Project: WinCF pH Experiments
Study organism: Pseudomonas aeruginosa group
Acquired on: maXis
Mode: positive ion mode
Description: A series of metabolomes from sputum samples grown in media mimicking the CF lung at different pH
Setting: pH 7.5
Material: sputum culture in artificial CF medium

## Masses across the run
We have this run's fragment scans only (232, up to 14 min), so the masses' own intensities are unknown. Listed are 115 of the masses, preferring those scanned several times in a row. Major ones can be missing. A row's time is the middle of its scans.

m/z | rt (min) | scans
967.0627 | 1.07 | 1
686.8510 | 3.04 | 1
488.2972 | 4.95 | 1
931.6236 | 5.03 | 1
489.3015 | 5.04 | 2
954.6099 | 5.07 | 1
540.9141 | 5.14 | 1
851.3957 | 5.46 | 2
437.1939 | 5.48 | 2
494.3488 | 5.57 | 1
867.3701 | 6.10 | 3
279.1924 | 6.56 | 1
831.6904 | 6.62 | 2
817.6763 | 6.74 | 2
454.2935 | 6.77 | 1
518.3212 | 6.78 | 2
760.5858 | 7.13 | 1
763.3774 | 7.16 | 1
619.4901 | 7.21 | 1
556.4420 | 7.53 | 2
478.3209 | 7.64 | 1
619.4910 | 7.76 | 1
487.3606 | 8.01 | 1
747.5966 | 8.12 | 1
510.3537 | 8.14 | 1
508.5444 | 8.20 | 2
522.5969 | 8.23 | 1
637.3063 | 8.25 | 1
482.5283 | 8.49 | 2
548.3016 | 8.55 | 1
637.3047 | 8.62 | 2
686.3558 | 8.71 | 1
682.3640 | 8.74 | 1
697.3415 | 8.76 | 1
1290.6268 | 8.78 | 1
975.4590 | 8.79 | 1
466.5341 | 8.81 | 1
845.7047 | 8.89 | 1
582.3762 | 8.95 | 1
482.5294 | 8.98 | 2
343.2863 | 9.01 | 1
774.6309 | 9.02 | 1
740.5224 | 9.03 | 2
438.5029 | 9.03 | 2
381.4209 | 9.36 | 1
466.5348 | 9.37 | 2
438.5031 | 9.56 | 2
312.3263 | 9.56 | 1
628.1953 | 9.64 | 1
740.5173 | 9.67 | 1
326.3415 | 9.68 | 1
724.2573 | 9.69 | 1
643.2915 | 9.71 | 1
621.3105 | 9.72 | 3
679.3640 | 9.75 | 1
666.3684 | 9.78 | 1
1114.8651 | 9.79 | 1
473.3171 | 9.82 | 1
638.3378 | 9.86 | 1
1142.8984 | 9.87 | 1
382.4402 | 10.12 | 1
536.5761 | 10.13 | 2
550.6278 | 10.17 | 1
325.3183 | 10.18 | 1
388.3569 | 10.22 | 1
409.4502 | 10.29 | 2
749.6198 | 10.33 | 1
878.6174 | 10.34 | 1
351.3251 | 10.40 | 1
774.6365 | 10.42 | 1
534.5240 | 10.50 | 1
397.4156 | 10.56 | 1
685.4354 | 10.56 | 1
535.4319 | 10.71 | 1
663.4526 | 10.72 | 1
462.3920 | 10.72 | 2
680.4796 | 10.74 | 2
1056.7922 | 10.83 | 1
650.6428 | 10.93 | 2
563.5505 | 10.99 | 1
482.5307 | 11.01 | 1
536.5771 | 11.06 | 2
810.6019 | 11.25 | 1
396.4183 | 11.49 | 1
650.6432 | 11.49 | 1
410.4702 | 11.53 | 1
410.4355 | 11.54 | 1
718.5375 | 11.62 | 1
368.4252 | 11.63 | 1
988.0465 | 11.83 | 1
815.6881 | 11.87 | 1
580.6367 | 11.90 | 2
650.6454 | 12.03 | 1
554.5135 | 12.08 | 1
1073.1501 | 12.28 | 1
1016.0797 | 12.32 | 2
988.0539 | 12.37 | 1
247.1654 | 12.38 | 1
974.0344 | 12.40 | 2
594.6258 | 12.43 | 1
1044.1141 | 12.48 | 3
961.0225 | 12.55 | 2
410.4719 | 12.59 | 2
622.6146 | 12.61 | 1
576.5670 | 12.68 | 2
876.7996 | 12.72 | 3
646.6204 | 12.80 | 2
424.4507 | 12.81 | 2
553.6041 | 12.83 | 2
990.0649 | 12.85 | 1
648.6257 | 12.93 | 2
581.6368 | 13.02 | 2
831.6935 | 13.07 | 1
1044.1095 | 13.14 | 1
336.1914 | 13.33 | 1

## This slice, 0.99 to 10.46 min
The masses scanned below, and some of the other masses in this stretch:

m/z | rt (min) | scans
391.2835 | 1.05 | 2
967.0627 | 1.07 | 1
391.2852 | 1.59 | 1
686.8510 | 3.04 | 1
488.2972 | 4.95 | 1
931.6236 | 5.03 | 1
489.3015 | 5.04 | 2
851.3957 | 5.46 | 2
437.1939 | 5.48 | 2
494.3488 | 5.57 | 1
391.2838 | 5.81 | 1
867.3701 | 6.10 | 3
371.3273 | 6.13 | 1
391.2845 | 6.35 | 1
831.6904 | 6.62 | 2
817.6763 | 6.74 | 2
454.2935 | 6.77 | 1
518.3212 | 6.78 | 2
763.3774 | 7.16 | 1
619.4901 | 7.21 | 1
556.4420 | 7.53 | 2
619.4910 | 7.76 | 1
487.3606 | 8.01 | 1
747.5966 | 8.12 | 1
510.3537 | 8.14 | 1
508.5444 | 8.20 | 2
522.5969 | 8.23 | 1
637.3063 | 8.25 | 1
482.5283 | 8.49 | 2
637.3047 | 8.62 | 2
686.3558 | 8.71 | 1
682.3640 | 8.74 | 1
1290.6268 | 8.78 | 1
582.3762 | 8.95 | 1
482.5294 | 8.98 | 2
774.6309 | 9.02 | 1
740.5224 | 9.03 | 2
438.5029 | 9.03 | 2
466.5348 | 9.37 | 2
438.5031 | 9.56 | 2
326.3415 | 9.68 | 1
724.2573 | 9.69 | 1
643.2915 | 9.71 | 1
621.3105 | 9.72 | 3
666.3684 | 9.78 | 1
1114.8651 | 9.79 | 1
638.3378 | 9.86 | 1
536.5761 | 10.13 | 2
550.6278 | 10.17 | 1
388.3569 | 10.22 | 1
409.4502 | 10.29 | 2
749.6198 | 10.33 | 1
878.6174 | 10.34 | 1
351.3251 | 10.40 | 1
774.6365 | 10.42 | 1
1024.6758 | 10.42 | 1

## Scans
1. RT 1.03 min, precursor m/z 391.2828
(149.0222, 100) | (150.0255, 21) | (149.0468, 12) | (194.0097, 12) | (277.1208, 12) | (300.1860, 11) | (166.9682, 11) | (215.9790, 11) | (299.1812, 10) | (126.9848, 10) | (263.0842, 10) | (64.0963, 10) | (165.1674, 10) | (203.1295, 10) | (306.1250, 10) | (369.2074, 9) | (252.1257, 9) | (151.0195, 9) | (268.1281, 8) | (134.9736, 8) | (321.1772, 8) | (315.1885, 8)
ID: Tentative composition C24H39O4+. Much of the strong signal is not assigned to this ion.

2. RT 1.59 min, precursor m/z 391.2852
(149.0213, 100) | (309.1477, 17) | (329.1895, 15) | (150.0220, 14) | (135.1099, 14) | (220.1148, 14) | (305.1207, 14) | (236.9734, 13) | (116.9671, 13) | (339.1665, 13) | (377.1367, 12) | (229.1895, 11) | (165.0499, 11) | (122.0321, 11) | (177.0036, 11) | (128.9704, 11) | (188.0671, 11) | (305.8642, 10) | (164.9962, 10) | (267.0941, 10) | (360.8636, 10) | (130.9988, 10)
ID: Tentative composition C24H39O4+. Much of the strong signal is not assigned to this ion.

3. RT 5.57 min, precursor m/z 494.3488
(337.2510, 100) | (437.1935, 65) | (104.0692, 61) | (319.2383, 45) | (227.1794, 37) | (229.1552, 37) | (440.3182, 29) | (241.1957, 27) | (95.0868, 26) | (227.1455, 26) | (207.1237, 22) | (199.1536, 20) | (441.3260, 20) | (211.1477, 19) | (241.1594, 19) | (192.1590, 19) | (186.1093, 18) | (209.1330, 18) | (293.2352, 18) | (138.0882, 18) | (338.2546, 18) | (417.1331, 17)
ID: Ion formula C28H48NO6+; adduct and structure open. Much of the strong signal is not assigned to this ion.

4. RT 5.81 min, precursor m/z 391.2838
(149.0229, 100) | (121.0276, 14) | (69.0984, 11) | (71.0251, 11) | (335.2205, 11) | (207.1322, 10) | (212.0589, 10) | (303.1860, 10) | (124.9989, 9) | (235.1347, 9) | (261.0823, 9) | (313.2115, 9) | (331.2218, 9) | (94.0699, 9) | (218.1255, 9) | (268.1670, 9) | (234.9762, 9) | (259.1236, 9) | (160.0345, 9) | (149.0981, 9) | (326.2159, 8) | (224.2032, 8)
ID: Ion formula C24H39O4+; adduct and structure open. (p = 0.93). Class: Benzene and substituted derivatives.
Chance of each structure for C24H38O4 [M+H]+:
- Di-n-2-propylpentylphthalate, CCCC(CCC)COC(=O)c1ccccc1C(=O)OCC(CCC)CCC 5%
- 2-O-octan-3-yl 1-O-octyl benzene-1,2-dicarboxylate, CCCCCCCCOC(=O)c1ccccc1C(=O)OC(CC)CCCCC 4%
- Dioctyl Phthalate, CCCCCCCCOC(=O)c1ccccc1C(=O)OCCCCCCCC 3%
- something else 88%
Annotated peaks:
- m/z 335.2205 C20H31O4+ (loss of C4H8)
- m/z 149.0229 C8H5O3+
- m/z 121.0276 C7H5O2+

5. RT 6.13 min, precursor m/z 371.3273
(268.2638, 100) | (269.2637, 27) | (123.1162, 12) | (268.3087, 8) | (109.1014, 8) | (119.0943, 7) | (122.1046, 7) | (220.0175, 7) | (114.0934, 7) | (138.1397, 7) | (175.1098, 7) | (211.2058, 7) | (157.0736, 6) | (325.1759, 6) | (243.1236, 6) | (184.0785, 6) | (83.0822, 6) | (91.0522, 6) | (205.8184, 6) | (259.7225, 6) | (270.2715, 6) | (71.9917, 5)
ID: Ion formula C21H43N2O3+; adduct and structure open. (p = 0.98).
Annotated peaks:
- m/z 268.2638 C17H34NO+ (loss of C4H9NO2)
- m/z 211.2058 C14H27O+ (loss of C7H16N2O2)
- m/z 123.1162 C9H15+
- m/z 109.1014 C8H13+

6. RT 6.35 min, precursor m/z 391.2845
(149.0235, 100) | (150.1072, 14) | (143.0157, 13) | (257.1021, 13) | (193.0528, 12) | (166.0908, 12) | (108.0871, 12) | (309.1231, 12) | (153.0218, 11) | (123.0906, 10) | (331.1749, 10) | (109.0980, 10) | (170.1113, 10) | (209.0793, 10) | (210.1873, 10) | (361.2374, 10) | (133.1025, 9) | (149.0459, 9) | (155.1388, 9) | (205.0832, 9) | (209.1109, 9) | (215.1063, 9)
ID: Ion formula C24H39O4+; adduct and structure open.

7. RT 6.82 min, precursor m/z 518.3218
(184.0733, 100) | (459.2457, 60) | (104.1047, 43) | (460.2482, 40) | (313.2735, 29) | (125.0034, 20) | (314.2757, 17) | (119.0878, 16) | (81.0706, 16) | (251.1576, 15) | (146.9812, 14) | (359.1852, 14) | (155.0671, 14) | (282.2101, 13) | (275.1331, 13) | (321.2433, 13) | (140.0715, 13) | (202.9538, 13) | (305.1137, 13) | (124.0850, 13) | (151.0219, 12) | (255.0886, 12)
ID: Ion formula C24H50NNaO7P+; adduct and structure open. (p = 1.00).
Annotated peaks:
- m/z 459.2457 C21H41NaO7P+ (loss of C3H9N)
- m/z 313.2735 C19H37O3+
- m/z 305.1137 C11H23NaO6P+
- m/z 155.0671 C6H12NaO3+
- m/z 146.9812 C2H5NaO4P+
- m/z 140.0715 C7H10NO2+
- m/z 81.0706 C6H9+

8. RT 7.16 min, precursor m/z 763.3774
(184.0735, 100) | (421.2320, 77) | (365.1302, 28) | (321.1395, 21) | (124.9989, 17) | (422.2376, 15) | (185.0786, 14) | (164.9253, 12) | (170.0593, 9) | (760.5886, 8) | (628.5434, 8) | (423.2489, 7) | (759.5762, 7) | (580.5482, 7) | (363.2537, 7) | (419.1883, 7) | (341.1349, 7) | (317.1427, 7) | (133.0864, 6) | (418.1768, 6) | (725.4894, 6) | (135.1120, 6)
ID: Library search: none. No formula scored well. Small ions: 135.1120 C5H15N2O2+, 133.0864 C6H13O3+.

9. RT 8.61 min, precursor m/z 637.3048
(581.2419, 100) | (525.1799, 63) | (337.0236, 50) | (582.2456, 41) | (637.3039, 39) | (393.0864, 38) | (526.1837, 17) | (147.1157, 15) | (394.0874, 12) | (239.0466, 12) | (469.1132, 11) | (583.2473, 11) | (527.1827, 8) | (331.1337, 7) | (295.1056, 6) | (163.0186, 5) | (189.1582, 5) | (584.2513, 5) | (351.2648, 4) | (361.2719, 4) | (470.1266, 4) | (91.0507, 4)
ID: Tentative composition C33H51O8P2+. (p = 0.58).
Chance of each structure for C33H50O8P2 [M+H]+:
- CC(C)(C)c1ccc(OP2(=O)OCC3(CO2)COP(=O)(Oc2ccc(C(C)(C)C)cc2C(C)(C)C)OC3)c(C(C)(C)C)c1 47%
- something else 53%
Annotated peaks:
- m/z 637.3039 C33H51O8P2+ (precursor)
- m/z 581.2419 C29H43O8P2+ (loss of C4H8)
- m/z 525.1799 C25H35O8P2+ (loss of C8H16)
- m/z 393.0864 C15H23O8P2+
- m/z 361.2719 C23H37O3+
- m/z 351.2648 C18H40O4P+
- m/z 331.1337 C22H19O3+
- m/z 295.1056 C8H25O7P2+
- m/z 239.0466 C11H12O4P+
- m/z 147.1157 C11H15+

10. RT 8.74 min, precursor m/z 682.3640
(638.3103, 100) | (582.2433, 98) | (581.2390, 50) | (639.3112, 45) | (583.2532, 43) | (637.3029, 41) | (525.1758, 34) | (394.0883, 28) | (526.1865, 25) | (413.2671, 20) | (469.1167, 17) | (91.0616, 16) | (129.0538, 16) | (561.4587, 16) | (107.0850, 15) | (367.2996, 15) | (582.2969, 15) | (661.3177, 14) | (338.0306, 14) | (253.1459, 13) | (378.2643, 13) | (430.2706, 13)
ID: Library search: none. No formula scored well. Mass differences fit C2H7N to 637.3029. Small ions: 107.0850 C8H11+.

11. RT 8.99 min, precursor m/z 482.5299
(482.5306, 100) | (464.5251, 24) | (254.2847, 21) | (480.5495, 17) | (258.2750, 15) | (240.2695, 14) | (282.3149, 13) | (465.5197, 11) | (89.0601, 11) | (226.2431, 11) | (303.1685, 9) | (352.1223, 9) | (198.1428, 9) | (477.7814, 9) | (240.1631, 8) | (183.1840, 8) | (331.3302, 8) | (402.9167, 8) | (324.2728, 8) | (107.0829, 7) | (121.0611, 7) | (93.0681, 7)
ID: Ion formula C32H68NO+; adduct and structure open. A better scan would help confirm this.

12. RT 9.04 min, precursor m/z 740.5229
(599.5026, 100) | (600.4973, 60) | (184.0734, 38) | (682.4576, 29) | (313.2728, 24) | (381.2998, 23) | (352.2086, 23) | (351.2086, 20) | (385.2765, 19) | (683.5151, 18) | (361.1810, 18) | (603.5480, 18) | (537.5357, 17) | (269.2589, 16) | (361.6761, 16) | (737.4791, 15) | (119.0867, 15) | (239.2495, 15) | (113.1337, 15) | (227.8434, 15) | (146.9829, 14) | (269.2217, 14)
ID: Ion formula C41H75NO8P+; adduct and structure open. (p = 0.96).
Annotated peaks:
- m/z 682.4576 C38H67O8P+•
- m/z 600.4973 C38H66NO4+ (loss of C3H9O4P)
- m/z 599.5026 C39H67O4+ (loss of C2H8NO4P)
- m/z 537.5357 C39H69+
- m/z 385.2765 C28H35N+•
- m/z 381.2998 C23H41O4+
- m/z 361.1810 C24H25O3+
- m/z 313.2728 C19H37O3+
- m/z 184.0734 C5H15NO4P+

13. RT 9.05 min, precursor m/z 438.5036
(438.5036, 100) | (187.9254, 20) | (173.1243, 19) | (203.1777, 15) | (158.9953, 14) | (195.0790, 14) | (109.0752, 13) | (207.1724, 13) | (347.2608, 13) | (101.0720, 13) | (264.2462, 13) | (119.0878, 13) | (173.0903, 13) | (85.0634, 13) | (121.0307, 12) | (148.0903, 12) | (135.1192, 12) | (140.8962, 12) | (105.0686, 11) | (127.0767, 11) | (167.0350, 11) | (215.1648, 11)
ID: Tentative composition C30H64N+. A better scan would help confirm this. Much of the strong signal is not assigned to this ion.

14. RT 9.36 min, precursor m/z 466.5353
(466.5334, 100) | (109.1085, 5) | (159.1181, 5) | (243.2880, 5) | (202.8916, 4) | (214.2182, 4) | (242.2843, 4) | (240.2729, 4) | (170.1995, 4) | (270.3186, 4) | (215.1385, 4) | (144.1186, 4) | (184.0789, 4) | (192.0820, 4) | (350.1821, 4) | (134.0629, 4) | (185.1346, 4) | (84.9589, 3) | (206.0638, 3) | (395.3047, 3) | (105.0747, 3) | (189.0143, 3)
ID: Tentative composition C32H68N+.

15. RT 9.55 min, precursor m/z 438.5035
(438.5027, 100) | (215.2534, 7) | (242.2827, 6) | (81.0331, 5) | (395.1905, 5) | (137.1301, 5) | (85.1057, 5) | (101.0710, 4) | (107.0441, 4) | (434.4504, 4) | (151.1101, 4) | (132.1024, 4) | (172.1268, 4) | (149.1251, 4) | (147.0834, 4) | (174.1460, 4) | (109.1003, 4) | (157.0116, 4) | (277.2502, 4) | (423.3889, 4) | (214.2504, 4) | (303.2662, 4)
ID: Tentative composition C30H64N+.

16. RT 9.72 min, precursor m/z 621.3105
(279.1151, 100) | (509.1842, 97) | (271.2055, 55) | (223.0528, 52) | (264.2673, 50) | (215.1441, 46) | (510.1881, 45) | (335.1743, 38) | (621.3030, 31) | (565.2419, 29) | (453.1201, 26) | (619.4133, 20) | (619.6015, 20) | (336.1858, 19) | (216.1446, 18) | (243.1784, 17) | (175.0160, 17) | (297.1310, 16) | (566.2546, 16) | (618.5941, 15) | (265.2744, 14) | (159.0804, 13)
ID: C33H51O7P2+; most likely C33H50O7P2 as [M+H]+. No structure assigned. A better scan would help confirm this. (p = 0.90).
Chance of each structure for C33H50O7P2 [M+H]+:
- CC(C)(C)c1ccc(OP2OCC3(CO2)COP(=O)(Oc2ccc(C(C)(C)C)cc2C(C)(C)C)OC3)c(C(C)(C)C)c1 12%
- something else 88%
Annotated peaks:
- m/z 621.3030 C33H51O7P2+ (precursor)
- m/z 566.2546 C29H44O7P2+•
- m/z 509.1842 C25H35O7P2+ (loss of C8H16)
- m/z 453.1201 C21H27O7P2+ (loss of C12H24)
- m/z 335.1743 C12H33O6P2+
- m/z 271.2055 C19H27O+
- m/z 215.1441 C15H19O+
- m/z 175.0160 C6H8O4P+
- m/z 159.0804 C11H11O+

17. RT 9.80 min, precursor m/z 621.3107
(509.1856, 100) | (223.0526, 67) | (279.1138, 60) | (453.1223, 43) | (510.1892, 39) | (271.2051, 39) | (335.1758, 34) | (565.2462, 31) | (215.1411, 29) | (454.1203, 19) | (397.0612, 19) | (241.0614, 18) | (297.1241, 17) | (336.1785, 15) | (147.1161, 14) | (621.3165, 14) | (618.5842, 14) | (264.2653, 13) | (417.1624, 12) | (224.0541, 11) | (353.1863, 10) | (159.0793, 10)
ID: Tentatively CC(C)(C)c1ccc(OP2OCC3(CO2)COP(=O)(Oc2ccc(C(C)(C)C)cc2C(C)(C)C)OC3)c(C(C)(C)C)c1 or a related isomer (C33H50O7P2, [M+H]+). (p = 0.51).
Chance of each structure for C33H50O7P2 [M+H]+:
- CC(C)(C)c1ccc(OP2OCC3(CO2)COP(=O)(Oc2ccc(C(C)(C)C)cc2C(C)(C)C)OC3)c(C(C)(C)C)c1 35%
- something else 65%
Annotated peaks:
- m/z 621.3165 C33H51O7P2+ (precursor)
- m/z 565.2462 C29H43O7P2+ (loss of C4H8)
- m/z 509.1856 C25H35O7P2+ (loss of C8H16)
- m/z 453.1223 C21H27O7P2+ (loss of C12H24)
- m/z 397.0612 C17H19O7P2+
- m/z 353.1863 C19H30O4P+
- m/z 297.1241 C15H22O4P+
- m/z 279.1138 C15H20O3P+
- m/z 271.2051 C19H27O+
- m/z 241.0614 C11H14O4P+
- m/z 159.0793 C11H11O+
- m/z 147.1161 C11H15+

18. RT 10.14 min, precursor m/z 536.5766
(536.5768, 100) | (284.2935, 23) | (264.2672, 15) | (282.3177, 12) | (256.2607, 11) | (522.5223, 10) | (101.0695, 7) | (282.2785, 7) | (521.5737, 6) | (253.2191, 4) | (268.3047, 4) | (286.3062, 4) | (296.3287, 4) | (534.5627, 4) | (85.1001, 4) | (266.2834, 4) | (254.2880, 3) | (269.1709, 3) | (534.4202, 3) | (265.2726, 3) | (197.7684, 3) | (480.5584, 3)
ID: Tentative composition C36H74NO+.

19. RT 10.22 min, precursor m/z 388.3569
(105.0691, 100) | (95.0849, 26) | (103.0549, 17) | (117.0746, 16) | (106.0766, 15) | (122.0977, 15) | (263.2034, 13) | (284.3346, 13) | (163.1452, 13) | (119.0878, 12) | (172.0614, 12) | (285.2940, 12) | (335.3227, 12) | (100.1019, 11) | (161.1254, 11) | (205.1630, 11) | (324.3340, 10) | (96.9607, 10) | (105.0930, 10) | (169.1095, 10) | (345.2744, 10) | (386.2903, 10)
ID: Tentative composition C26H46NO+.

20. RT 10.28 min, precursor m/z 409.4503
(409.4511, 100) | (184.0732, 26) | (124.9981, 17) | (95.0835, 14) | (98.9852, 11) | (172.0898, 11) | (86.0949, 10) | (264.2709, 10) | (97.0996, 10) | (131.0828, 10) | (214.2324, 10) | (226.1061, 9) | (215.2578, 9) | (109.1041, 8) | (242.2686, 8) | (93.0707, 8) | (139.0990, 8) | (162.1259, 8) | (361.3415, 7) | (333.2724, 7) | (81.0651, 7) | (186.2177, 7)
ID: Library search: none. No formula scored well. Small ions: 93.0707 C7H9+.

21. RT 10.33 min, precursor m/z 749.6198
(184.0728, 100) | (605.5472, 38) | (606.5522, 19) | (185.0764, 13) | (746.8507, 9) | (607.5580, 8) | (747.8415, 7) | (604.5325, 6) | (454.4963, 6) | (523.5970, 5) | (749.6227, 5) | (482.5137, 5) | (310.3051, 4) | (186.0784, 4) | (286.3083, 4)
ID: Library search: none. Candidate ion formulas, none certain: C41H86N2O7P+, score 0.08.

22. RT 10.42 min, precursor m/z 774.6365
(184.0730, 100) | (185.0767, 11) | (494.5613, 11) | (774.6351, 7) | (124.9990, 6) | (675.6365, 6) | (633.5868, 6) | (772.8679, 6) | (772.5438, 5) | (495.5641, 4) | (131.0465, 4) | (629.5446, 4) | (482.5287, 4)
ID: [M+H]+ of PC O-36:1, C44H88NO7P (rule-based lipid annotation). Only the total of carbons and double bonds is known.
Annotated peaks:
- m/z 774.6351 C44H89NO7P+ (precursor)
- m/z 675.6365 C41H88O4P+ (loss of C3HNO3)
- m/z 482.5287 C32H68NO+
- m/z 184.0730 C5H15NO4P+
- m/z 124.9990 C2H6O4P+

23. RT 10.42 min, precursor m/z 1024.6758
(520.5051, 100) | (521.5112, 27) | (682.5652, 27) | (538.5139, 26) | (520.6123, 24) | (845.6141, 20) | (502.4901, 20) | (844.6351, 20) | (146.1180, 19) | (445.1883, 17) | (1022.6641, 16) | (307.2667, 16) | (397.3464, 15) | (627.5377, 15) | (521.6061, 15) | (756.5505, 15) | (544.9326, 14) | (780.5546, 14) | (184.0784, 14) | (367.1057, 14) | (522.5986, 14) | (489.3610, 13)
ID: C52H98NO18+; most likely C52H97NO18 as [M+H]+. No structure assigned.

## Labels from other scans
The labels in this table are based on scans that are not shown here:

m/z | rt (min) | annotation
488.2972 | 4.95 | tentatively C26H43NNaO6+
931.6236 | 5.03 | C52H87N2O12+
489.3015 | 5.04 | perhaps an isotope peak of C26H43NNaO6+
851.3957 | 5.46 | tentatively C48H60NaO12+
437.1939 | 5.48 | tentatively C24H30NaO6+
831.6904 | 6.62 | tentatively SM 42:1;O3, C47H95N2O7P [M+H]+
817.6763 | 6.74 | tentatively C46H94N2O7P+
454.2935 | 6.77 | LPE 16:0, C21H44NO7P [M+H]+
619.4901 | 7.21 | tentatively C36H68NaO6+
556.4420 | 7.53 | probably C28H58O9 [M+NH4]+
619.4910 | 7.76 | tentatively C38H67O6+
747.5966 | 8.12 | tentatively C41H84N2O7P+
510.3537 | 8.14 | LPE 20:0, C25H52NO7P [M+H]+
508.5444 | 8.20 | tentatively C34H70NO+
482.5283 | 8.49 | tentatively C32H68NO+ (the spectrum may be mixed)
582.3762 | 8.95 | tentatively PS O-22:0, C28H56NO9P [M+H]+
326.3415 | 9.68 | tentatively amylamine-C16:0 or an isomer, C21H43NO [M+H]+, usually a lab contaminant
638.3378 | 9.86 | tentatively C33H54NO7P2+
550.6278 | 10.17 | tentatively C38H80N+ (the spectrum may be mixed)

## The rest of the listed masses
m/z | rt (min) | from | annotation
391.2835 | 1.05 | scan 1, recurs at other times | tentatively C24H39O4+ (the spectrum may be mixed) (perhaps background, or a peak's tail)
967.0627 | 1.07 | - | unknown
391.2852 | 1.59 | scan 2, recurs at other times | tentatively C24H39O4+ (the spectrum may be mixed) (perhaps background, or a peak's tail)
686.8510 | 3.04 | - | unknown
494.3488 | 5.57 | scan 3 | probably C28H48NO6+ (the spectrum may be mixed)
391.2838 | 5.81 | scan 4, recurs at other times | C24H39O4+ (perhaps background, or a peak's tail)
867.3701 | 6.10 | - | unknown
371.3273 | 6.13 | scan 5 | C21H43N2O3+
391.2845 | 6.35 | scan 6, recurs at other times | probably C24H39O4+ (perhaps background, or a peak's tail)
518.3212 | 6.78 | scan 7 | C24H50NNaO7P+
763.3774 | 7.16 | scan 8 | unknown
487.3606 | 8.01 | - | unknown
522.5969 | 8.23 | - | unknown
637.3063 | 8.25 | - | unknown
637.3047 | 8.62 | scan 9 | tentatively C33H51O8P2+
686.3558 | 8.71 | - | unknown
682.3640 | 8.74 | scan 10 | unknown
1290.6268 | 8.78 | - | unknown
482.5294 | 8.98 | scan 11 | probably C32H68NO+
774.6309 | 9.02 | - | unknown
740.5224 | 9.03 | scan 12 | C41H75NO8P+
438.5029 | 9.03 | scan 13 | tentatively C30H64N+ (the spectrum may be mixed)
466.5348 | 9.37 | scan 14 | tentatively C32H68N+
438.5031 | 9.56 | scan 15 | tentatively C30H64N+
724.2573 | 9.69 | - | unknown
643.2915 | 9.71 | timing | probably [M+Na]+ of the molecule that gives 621.3105 (C33H50O7P2), usually a lab contaminant
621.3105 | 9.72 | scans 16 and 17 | tentatively CC(C)(C)c1ccc(OP2OCC3(CO2)COP(=O)(Oc2ccc(C(C)(C)C)cc2C(C)(C)C)OC3)c(C(C)(C)C)c1 or an isomer, C33H50O7P2 [M+H]+, usually a lab contaminant
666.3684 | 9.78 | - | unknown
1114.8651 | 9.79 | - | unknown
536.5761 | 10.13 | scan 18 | tentatively C36H74NO+
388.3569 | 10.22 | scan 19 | tentatively C26H46NO+
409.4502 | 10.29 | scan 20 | unknown
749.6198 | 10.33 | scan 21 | unknown
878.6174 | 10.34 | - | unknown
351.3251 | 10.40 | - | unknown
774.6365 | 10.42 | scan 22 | PC O-36:1, C44H88NO7P [M+H]+
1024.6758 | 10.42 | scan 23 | probably C52H97NO18 [M+H]+

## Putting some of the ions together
- At 9.72 min, 2 masses probably come from one molecule, tentatively CC(C)(C)c1ccc(OP2OCC3(CO2)COP(=O)(Oc2ccc(C(C)(C)C)cc2C(C)(C)C)OC3)c(C(C)(C)C)c1 or an isomer (C33H50O7P2), usually a lab contaminant: 621.3105 [M+H]+ and 643.2915 [M+Na]+.